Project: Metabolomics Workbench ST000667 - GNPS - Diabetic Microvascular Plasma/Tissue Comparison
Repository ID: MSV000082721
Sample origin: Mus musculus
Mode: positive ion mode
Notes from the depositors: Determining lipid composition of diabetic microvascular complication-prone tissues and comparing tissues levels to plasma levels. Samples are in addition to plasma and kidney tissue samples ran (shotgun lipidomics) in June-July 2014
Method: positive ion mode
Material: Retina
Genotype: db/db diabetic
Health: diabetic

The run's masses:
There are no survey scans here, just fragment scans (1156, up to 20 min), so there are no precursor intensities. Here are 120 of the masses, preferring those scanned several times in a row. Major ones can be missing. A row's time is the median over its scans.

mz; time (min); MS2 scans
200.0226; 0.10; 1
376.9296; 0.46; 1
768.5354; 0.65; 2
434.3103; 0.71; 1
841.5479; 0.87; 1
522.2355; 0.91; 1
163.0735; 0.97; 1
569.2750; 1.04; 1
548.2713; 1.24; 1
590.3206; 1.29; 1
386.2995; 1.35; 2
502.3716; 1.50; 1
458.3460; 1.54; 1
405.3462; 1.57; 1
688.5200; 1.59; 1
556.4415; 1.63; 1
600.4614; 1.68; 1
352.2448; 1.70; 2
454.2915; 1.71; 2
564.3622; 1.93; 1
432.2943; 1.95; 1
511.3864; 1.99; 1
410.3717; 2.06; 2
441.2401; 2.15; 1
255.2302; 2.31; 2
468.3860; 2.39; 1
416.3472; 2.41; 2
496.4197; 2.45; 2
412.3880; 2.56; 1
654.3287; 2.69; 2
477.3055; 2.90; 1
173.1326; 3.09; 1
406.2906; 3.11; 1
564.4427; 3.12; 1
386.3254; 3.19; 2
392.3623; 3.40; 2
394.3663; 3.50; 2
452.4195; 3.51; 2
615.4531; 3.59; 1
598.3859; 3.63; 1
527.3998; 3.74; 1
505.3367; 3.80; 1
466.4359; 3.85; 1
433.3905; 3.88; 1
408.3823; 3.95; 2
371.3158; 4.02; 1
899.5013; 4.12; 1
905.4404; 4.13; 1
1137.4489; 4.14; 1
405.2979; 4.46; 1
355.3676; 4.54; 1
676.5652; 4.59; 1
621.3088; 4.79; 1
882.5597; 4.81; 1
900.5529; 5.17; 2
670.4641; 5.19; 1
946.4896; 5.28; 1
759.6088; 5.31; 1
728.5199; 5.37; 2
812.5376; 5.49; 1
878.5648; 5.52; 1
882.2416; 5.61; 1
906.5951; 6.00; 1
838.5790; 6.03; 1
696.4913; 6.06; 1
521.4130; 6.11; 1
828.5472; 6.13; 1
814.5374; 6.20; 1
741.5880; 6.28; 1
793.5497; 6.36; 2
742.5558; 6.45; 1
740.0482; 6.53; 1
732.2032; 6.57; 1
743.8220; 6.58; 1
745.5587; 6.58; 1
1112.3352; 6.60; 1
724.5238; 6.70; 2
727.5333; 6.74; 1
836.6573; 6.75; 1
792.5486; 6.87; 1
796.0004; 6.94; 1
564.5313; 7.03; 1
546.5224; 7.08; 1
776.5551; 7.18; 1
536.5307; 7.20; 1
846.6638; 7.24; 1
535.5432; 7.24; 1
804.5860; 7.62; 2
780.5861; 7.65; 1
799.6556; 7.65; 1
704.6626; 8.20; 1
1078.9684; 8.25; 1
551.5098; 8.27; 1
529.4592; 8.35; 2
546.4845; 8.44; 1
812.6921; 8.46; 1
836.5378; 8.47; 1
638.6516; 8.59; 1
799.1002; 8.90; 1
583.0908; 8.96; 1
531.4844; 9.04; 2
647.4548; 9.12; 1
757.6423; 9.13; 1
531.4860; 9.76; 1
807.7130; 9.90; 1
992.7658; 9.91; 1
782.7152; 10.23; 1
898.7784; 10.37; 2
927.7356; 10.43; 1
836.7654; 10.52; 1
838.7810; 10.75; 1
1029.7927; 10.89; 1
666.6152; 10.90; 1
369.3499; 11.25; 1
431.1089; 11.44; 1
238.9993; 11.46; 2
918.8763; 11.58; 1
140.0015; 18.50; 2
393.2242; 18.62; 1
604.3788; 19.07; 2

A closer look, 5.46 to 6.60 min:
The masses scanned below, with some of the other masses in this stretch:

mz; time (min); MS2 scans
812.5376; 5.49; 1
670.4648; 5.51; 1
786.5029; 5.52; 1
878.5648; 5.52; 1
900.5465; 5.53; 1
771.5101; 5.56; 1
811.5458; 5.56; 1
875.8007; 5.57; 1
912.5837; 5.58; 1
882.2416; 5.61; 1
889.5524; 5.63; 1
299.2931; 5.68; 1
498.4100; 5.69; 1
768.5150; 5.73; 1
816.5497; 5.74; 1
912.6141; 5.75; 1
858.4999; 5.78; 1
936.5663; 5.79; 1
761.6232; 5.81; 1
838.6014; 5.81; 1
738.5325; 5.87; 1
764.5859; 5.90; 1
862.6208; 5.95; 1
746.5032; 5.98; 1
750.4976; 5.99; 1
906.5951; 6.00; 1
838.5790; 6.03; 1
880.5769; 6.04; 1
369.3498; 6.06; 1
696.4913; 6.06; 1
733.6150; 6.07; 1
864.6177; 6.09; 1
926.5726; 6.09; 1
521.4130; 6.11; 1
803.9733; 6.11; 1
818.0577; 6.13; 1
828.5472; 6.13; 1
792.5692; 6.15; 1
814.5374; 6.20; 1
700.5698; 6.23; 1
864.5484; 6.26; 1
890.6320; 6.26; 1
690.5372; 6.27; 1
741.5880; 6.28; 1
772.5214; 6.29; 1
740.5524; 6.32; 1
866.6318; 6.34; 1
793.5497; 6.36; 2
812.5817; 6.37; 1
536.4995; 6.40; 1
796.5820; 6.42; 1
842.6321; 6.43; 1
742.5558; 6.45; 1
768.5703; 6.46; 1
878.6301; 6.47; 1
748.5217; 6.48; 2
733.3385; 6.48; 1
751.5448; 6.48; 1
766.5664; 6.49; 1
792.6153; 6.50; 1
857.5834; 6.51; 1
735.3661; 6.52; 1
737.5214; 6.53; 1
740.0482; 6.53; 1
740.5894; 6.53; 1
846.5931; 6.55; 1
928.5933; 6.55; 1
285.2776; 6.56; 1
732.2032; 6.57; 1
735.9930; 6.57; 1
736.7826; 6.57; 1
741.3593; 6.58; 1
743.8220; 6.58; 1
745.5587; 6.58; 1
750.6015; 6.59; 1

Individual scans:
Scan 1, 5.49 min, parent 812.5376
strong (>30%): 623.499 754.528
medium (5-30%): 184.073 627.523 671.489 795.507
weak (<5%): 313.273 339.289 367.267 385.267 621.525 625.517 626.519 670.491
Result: phosphatidylglycerol (or its isomer BMP); PG 38:6; C44H75O10P; [M+NH4]+.

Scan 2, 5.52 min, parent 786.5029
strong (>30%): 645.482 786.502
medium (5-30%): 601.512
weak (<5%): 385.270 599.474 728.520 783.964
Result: Fragments are those of a phosphatidylethanolamine. Mass fits PE 40:9, C45H72NO8P, as [M+H]+. Only the total of carbons and double bonds is known.

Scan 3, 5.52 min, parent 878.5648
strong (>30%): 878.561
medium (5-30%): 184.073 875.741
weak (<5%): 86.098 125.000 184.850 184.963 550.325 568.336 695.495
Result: Fragments are those of a phosphatidylcholine. Mass fits PC 44:12, C52H80NO8P, as [M+H]+.
Fragment ions: 125.000 = C2H6O4P+ | 184.073 = C5H15NO4P+ | 878.561 = C52H81NO8P+ (precursor)

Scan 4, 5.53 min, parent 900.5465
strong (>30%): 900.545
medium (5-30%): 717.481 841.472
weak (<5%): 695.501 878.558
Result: Comes out with scan 3, and together they fit one molecule, C52H80NO8P, as [M+H]+ there and [M+Na]+ here. Probably PC 44:12, C52H80NO8P, as [M+Na]+. This ion alone may not settle the call. (p = 0.85).
Fragment ions: 841.472 = C49H71NaO8P+ (loss of C3H9N) | 900.545 = C52H80NNaO8P+ (precursor)

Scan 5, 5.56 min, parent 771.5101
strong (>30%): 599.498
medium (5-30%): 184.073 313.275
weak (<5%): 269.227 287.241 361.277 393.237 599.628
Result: Likely formula C42H75O10P ([M+H]+, ion C42H76O10P+). (p = 0.81). Likely class: Glycerophospholipids.
Fragment ions: 313.275 = C19H37O3+

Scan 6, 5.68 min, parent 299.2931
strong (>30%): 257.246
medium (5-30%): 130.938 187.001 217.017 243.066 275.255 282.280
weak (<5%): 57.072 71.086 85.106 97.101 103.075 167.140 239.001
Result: Ion formula C19H39O2+; adduct and structure open.

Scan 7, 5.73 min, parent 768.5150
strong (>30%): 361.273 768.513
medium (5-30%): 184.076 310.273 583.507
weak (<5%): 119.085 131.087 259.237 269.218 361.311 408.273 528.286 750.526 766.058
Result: A weak lead: PS O-36:5, C42H74NO9P, [M+H]+. (p = 0.54).
Fragment ions: 184.076 = C12H10NO+ | 310.273 = C19H36NO2+ | 361.273 = C23H37O3+ | 408.273 = C23H38NO5+ | 583.507 = C39H67O3+ | 768.513 = C42H75NO9P+ (precursor)

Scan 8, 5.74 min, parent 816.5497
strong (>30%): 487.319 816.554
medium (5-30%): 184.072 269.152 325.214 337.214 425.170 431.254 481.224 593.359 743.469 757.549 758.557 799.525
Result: Neutral losses: NH3 to 799.525.

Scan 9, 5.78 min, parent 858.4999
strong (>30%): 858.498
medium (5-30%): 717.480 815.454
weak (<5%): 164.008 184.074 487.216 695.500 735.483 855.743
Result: Best ion formula, uncertain: C49H74NNaO8P+.

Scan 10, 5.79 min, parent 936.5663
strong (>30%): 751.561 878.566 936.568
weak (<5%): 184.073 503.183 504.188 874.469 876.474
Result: Best ion formula, uncertain: C54H83NO10P+.

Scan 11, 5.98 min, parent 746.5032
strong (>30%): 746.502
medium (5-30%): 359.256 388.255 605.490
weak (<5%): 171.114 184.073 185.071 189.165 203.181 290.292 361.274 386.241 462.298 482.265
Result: Neutral losses: C2H8NO4P to 605.490. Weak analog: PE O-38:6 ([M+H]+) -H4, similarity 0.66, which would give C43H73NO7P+.

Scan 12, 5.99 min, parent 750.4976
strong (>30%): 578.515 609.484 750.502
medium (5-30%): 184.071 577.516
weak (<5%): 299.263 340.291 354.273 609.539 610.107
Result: Ion formula C42H73NO8P+; adduct and structure open.

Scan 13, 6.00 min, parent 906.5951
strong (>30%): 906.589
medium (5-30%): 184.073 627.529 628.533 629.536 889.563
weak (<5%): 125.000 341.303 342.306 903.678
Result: Best ion formula, uncertain: C47H87NO13P+. The selected precursor is its M+2 isotope peak. (p = 0.76)

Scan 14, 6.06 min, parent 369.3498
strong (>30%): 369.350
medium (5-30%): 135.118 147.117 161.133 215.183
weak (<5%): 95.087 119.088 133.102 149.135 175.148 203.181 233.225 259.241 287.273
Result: [M+H-2H2O]+ of C27H48O2; a weak lead is 5-beta-cholestan-3-beta,6-beta-diol, CC(C)CCCC(C)C1CCC2C3CC(O)C4CC(O)CCC4(C)C3CCC12C or something close to it. (p = 0.66).
Fragment ions: 133.102 = C10H13+ | 147.117 = C11H15+ | 161.133 = C12H17+ | 175.148 = C13H19+ | 203.181 = C15H23+ | 233.225 = C17H29+ | 259.241 = C19H31+ | 287.273 = C21H35+ (loss of C6H10) | 369.350 = C27H45+ (precursor)

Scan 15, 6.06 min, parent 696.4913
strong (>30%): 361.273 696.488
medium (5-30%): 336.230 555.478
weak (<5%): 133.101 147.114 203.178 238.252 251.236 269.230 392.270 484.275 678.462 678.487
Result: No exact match. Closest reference: PE O-36:5 ([M+H]+ 724.5276), shifted by -28.0313 (-C2H4). Likely C39H70NO7P, observed as [M+H]+. Likely change: C2H4 fewer (chain two carbons shorter). The formula is firmer than the structure.
Fragment ions: 133.101 = C10H13+ | 251.236 = C17H31O+ | 361.273 = C23H37O3+ | 555.478 = C37H63O3+ | 696.488 = C39H71NO7P+ (precursor)

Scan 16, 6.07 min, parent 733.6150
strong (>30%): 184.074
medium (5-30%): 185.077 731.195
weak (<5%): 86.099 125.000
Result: Lipid: SM 36:0;O2 (C41H85N2O6P, [M+H]+).
Fragment ions: 184.074 = C5H15NO4P+

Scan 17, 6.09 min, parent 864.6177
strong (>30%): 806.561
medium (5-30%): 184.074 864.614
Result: Best ion formula, uncertain: C46H90NO11S+. (p = 0.53)

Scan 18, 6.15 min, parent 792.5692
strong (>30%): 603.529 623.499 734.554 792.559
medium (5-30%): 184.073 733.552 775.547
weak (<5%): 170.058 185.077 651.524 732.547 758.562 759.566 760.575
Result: phosphatidylglycerol (or its isomer BMP); PG 36:2; C42H79O10P; [M+NH4]+.
Fragment ions: 623.499 = C34H72O7P+ | 775.547 = C42H80O10P+ (loss of NH3)

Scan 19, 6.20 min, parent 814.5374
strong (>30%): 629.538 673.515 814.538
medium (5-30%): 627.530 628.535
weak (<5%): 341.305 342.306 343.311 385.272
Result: phosphatidylethanolamine; PE 42:9; C47H76NO8P; [M+H]+. Sum composition; the individual chains are not resolved.

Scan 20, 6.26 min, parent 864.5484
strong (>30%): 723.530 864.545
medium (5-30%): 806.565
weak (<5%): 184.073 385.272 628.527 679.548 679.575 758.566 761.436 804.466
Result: Lipid: PE 46:12 (C51H78NO8P, [M+H]+).

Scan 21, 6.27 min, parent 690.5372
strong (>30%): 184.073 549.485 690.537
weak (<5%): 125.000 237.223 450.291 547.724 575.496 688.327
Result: Lipid: PC O-30:1 (C38H76NO7P, [M+H]+). Only the total of carbons and double bonds is known.
Fragment ions: 184.073 = C5H15NO4P+ | 549.485 = C35H65O4+ | 690.537 = C38H77NO7P+ (precursor)

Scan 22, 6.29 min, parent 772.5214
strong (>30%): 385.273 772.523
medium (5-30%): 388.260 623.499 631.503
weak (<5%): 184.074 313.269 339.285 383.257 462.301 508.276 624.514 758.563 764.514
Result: [M+H]+ of PE O-40:9, C45H74NO7P. (p = 0.91).
Fragment ions: 184.074 = C5H15NO4P+ | 388.260 = C20H39NO4P+ | 772.523 = C45H75NO7P+ (precursor)

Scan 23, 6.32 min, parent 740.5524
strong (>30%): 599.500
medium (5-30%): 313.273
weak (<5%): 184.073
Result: Best ion formula, uncertain: C42H79NO7P+. A better scan would help confirm this. (p = 0.83).
Fragment ions: 313.273 = C19H37O3+ | 599.500 = C39H67O4+

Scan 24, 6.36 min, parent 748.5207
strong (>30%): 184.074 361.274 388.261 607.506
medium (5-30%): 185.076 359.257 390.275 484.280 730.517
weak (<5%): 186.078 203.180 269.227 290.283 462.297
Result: Ion formula C43H75NO7P+; adduct and structure open. (p = 1.00).
Fragment ions: 184.074 = C5H15NO4P+ | 203.180 = C15H23+ | 269.227 = C20H29+ | 359.257 = C23H35O3+ | 361.274 = C23H37O3+ | 388.261 = C20H39NO4P+ | 390.275 = C20H41NO4P+ | 484.280 = C25H43NO6P+ | 730.517 = C43H73NO6P+ (loss of H2O)

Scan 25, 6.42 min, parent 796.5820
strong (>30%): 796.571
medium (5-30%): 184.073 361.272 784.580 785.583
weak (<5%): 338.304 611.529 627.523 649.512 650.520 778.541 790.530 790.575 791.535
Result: Ion formula C45H83NO8P+; adduct and structure open. (p = 0.92).
Fragment ions: 184.073 = C5H15NO4P+ | 338.304 = C21H40NO2+ | 361.272 = C23H37O3+

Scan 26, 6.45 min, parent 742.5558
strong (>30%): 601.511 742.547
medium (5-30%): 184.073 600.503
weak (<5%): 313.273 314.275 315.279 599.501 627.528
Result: Best ion formula, uncertain: C42H79NO7P+. The selected precursor is its M+2 isotope peak. (p = 0.66)

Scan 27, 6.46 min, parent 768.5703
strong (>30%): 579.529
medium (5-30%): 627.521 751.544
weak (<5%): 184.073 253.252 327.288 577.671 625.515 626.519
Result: PG 34:0, C40H79O10P, [M+NH4]+; phosphatidylglycerol (or its isomer BMP) by its class-specific fragments. Sum composition; the individual chains are not resolved.
Fragment ions: 627.521 = C37H71O7+ | 751.544 = C40H80O10P+ (loss of NH3)

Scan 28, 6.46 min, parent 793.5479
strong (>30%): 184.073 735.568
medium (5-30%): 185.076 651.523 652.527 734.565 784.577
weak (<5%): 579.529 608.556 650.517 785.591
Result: Best ion formula, uncertain: C44H78N2O8P+.

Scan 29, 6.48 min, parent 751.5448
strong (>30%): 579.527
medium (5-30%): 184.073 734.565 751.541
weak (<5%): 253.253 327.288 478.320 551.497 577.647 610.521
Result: Comes out with scan 27, and together they fit one molecule, C40H79O10P, as [M+NH4]+ there and [M+H]+ here. So this ion is probably C40H80O10P+.

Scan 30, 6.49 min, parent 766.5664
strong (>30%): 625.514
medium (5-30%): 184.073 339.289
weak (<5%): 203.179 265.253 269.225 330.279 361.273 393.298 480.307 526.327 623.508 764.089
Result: Ion formula C44H81NO7P+; adduct and structure open. (p = 0.99).
Fragment ions: 184.073 = C5H15NO4P+ | 339.289 = C21H39O3+

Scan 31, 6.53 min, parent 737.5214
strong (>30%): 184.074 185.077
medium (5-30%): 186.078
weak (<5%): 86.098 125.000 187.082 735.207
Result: A weak lead: PC O-34:6, C42H74NO7P, [M+H]+. The selected precursor is its M+1 isotope peak. (p = 0.63)

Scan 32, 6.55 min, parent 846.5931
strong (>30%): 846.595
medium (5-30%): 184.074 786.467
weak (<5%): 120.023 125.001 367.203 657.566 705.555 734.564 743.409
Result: Formula only (level 4): ion C49H85NO8P+; adduct uncertain.
Fragment ions: 125.001 = C2H6O4P+ | 367.203 = C20H32O4P+ | 734.564 = C47H77NO3P+ | 846.595 = C49H85NO8P+ (precursor)

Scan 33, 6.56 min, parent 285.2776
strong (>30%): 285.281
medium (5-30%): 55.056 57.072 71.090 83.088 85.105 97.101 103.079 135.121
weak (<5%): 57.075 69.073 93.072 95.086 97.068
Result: Ion formula C18H37O2+; adduct and structure open.

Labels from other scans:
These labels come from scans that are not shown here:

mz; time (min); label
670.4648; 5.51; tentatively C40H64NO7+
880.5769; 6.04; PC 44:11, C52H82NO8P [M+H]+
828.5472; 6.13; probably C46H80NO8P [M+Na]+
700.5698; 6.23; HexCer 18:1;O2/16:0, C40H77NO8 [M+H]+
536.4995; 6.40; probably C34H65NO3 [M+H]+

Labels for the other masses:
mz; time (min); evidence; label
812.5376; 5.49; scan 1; PG 38:6 or its isomer BMP, C44H75O10P [M+NH4]+
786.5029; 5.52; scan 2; PE 40:9, C45H72NO8P [M+H]+
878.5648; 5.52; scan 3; PC 44:12, C52H80NO8P [M+H]+
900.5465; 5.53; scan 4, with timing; probably [M+Na]+ of the molecule that gives 878.5648 (PC 44:12)
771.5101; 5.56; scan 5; probably C42H75O10P [M+H]+
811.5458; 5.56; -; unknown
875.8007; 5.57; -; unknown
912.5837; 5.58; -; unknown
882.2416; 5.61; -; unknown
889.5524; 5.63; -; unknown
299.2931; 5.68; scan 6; probably C19H39O2+
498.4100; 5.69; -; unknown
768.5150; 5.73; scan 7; tentatively PS O-36:5, C42H74NO9P [M+H]+
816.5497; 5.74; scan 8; unknown
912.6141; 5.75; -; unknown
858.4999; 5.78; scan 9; tentatively C49H74NNaO8P+
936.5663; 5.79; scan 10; tentatively C54H83NO10P+
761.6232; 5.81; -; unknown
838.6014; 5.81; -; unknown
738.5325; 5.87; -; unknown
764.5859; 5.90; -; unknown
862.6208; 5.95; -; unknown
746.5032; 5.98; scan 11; unknown
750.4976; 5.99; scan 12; probably C42H73NO8P+
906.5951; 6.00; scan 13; perhaps an isotope peak of C47H87NO13P+
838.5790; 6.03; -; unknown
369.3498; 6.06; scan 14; tentatively 5-beta-cholestan-3-beta,6-beta-diol or an isomer, C27H48O2 [M+H-2H2O]+
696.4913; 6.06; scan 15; probably C39H70NO7P [M+H]+
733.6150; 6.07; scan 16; SM 36:0;O2, C41H85N2O6P [M+H]+
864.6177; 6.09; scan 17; tentatively C46H90NO11S+
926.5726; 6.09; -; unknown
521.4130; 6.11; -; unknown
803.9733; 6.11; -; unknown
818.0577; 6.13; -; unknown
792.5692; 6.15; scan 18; PG 36:2 or its isomer BMP, C42H79O10P [M+NH4]+
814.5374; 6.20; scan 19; PE 42:9, C47H76NO8P [M+H]+
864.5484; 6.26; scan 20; PE 46:12, C51H78NO8P [M+H]+
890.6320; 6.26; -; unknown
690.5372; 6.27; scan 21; PC O-30:1, C38H76NO7P [M+H]+
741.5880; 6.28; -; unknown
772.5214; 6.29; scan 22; PE O-40:9, C45H74NO7P [M+H]+
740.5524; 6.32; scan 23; tentatively C42H79NO7P+
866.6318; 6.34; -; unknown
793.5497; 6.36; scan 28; tentatively C44H78N2O8P+
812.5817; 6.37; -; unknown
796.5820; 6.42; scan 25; C45H83NO8P+
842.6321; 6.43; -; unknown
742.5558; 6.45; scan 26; perhaps an isotope peak of C42H79NO7P+
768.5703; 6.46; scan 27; PG 34:0 or its isomer BMP, C40H79O10P [M+NH4]+
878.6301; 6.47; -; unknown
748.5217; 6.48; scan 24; C43H75NO7P+
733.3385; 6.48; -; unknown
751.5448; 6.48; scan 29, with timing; probably [M+H]+ of the molecule that gives 768.5703 (PG 34:0 or its isomer BMP)
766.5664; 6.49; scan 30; C44H81NO7P+
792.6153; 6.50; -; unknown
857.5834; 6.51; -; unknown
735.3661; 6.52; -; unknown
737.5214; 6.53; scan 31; perhaps an isotope peak of C42H75NO7P+
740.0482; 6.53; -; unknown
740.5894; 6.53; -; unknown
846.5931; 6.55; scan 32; C49H85NO8P+
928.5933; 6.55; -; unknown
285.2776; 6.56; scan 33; probably C18H37O2+
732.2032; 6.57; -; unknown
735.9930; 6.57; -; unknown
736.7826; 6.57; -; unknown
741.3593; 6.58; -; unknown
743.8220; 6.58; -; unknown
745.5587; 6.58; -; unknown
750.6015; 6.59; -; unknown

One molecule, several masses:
- At 5.52 min, 2 masses probably come from one molecule, PC 44:12 (C52H80NO8P): 878.5648 [M+H]+ and 900.5465 [M+Na]+.
- At 6.46 min, 2 masses probably come from one molecule, PG 34:0 or its isomer BMP (C40H79O10P): 768.5703 [M+NH4]+ and 751.5448 [M+H]+.